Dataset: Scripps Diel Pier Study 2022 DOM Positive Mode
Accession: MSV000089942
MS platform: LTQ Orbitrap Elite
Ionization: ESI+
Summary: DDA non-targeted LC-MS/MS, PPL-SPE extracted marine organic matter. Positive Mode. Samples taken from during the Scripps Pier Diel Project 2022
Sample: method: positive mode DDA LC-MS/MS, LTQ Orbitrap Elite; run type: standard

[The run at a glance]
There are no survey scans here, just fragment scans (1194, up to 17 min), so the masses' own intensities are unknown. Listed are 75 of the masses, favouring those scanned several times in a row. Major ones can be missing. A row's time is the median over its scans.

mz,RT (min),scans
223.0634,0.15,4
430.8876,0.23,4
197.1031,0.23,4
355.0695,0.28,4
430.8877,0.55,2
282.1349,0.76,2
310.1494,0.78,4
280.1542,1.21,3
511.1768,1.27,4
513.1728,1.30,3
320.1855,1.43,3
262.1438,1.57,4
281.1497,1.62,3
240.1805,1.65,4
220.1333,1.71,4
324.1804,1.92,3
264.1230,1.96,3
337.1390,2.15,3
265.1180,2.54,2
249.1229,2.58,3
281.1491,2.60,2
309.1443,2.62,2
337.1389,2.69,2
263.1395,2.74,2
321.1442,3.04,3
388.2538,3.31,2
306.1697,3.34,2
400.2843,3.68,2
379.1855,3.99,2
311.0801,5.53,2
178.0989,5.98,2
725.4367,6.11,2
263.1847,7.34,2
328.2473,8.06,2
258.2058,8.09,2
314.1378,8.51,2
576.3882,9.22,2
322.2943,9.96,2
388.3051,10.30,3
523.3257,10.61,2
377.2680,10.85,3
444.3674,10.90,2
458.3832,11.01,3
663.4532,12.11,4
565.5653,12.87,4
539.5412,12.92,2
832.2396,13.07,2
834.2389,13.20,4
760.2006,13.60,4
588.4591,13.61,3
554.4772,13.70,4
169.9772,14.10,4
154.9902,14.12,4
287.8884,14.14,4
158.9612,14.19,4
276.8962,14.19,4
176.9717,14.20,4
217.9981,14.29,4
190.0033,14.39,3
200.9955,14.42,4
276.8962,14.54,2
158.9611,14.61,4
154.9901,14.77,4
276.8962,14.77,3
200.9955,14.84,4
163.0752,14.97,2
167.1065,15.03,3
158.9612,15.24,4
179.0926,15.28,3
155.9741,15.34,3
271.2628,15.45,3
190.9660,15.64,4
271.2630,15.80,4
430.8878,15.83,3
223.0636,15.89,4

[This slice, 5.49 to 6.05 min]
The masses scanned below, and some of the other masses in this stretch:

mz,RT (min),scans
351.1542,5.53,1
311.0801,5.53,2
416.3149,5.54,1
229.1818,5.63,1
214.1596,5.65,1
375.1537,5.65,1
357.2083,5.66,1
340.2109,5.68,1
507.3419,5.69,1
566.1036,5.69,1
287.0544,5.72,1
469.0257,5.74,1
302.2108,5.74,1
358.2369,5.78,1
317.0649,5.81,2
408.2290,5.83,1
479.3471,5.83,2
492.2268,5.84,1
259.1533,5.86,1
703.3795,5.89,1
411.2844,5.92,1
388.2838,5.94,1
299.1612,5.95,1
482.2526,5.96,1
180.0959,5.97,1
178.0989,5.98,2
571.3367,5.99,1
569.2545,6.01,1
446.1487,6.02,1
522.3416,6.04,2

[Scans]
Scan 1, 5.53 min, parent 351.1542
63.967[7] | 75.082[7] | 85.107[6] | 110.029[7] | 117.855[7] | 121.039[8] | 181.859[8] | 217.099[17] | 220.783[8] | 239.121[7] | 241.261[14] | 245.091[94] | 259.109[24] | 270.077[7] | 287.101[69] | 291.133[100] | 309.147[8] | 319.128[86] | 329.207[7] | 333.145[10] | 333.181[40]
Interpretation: Precursor loses CH4O to 319.128, C2H4O2 to 291.133. Best ion formula, uncertain: C17H23N2O6+. Confidence 0.81.

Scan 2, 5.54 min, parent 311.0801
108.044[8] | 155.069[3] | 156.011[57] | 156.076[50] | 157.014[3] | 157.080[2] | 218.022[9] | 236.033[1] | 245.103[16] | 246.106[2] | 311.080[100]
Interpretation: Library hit: Sulfadimethoxine; C12H14N4O4S; [M+H]+; COc1cc(NS(=O)(=O)c2ccc(N)cc2)nc(OC)n1. Class: Benzene and substituted derivatives.

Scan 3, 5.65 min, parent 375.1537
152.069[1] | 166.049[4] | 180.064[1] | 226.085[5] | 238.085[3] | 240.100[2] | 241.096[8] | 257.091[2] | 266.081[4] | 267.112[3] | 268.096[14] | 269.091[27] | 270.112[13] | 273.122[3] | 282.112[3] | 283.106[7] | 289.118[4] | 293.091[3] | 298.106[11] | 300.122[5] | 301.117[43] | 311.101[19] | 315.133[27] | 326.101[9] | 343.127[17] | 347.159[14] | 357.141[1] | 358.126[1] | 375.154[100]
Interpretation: Ion C19H23N2O6+, likely [M+H]+ of C19H22N2O6; structure open. Confidence 0.91.

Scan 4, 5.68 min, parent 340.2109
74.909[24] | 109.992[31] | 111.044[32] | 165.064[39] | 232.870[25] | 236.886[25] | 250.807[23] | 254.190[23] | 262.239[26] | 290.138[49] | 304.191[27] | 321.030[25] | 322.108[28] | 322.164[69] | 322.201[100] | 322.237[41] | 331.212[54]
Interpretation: Precursor loses H2O to 322.201. Best ion formula, uncertain: C18H30NO5+.

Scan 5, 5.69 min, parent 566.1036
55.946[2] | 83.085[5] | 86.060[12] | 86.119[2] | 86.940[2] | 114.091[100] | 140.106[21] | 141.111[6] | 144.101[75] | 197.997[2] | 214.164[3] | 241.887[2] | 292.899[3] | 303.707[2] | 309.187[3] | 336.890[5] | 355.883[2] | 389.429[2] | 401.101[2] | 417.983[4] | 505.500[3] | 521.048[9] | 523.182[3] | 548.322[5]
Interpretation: By mass alone: 144.101 C7H14NO2+, 140.106 C8H14NO+, 114.091 C6H12NO+, 86.060 C4H8NO+, 83.085 C6H11+. No formula scored well. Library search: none.

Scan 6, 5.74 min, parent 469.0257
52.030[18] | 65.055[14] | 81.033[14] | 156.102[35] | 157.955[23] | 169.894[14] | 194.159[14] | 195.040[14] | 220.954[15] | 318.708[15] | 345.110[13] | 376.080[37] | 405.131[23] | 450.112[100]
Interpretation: By mass alone: 156.102 C8H14NO2+, 81.033 C5H5O+. No formula scored well. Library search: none.

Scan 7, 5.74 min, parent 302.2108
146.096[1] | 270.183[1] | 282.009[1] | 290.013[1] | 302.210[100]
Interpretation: Precursor loses CH4O to 270.183. Ion C19H28NO2+, likely [M+H]+ of C19H27NO2; structure open. Confidence 0.72.
Possible structures for C19H27NO2 [M+H]+ (probability):
- CCC1(CC)CC(CCN2CCc3ccccc3C2)OC1=O: 0.26
- none of these: 0.74

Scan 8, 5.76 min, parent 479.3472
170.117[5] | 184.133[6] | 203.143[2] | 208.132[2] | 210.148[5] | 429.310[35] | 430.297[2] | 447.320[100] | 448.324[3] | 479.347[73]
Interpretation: Ion C27H47N2O5+, likely [M+H]+ of C27H46N2O5; structure open. Confidence 0.94.

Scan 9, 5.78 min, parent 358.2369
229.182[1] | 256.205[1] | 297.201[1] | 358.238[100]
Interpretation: Ion C22H32NO3+, likely [M+H]+ of C22H31NO3; structure open. Confidence 0.76.

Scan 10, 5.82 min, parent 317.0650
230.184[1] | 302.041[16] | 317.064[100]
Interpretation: Ion formula C16H13O7+; adduct and structure open. Confidence 1.00. Likely class: Flavonoids.

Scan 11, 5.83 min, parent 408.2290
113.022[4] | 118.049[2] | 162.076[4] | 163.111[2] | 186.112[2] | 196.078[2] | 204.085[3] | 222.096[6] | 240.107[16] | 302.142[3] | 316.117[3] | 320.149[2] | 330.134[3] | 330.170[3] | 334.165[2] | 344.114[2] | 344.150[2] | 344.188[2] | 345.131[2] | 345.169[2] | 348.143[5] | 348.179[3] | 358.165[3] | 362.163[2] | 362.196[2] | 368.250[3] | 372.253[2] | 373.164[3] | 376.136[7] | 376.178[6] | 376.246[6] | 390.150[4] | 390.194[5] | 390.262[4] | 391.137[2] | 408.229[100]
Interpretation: By mass alone: 162.076 C6H12NO4+, 118.049 C4H8NO3+, 113.022 C5H5O3+. No formula scored well. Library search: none.

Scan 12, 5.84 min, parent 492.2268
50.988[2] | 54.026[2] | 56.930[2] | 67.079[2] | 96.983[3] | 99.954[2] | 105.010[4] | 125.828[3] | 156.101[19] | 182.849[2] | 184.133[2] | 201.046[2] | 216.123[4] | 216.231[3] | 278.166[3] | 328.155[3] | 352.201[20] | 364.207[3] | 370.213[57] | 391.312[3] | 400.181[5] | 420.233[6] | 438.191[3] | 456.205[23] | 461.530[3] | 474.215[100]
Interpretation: Precursor loses H2O to 474.215, 2 H2O to 456.205. By mass alone: 156.101 C8H14NO2+. No formula scored well. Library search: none.

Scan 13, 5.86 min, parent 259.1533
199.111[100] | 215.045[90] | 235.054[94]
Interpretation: Best ion formula, uncertain: C13H23O5+. Another ion of the same compound would help confirm this.

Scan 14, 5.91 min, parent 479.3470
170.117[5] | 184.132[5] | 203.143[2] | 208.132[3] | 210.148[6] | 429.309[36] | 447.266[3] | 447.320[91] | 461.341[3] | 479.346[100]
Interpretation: Ion C27H47N2O5+, likely [M+H]+ of C27H46N2O5; structure open. Confidence 0.94.

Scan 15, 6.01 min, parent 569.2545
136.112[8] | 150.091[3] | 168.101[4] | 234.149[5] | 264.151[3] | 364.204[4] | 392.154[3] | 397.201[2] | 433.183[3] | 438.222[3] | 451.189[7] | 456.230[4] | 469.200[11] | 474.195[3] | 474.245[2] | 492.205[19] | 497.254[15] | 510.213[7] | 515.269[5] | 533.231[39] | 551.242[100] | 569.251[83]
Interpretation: Precursor loses H2O to 551.242, 2 H2O to 533.231. By mass alone: 136.112 C9H14N+. Candidate ion formulas, none certain: C36H33N4O3+ 0.10. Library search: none.

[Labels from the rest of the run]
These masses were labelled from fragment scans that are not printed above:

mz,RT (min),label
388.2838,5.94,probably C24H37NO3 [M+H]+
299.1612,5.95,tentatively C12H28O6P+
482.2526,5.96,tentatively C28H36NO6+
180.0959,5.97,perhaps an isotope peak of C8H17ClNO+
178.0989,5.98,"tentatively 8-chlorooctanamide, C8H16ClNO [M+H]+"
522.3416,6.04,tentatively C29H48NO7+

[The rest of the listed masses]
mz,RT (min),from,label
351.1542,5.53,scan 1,tentatively C17H23N2O6+
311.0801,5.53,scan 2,"putatively Sulfadimethoxine, C12H14N4O4S [M+H]+, often an added standard"
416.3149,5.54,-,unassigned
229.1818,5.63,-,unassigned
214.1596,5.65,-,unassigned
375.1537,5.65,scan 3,probably C19H22N2O6 [M+H]+
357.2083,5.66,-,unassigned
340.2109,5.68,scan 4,tentatively C18H30NO5+
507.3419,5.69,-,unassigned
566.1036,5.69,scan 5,unassigned
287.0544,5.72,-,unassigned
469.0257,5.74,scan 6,unassigned
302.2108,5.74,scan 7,probably C19H27NO2 [M+H]+
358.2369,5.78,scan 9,probably C22H31NO3 [M+H]+
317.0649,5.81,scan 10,C16H13O7+
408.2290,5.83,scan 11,unassigned
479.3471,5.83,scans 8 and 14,probably C27H46N2O5 [M+H]+
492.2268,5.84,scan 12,unassigned
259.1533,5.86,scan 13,tentatively C13H23O5+
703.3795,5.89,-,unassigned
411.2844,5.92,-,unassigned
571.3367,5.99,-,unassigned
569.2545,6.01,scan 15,unassigned
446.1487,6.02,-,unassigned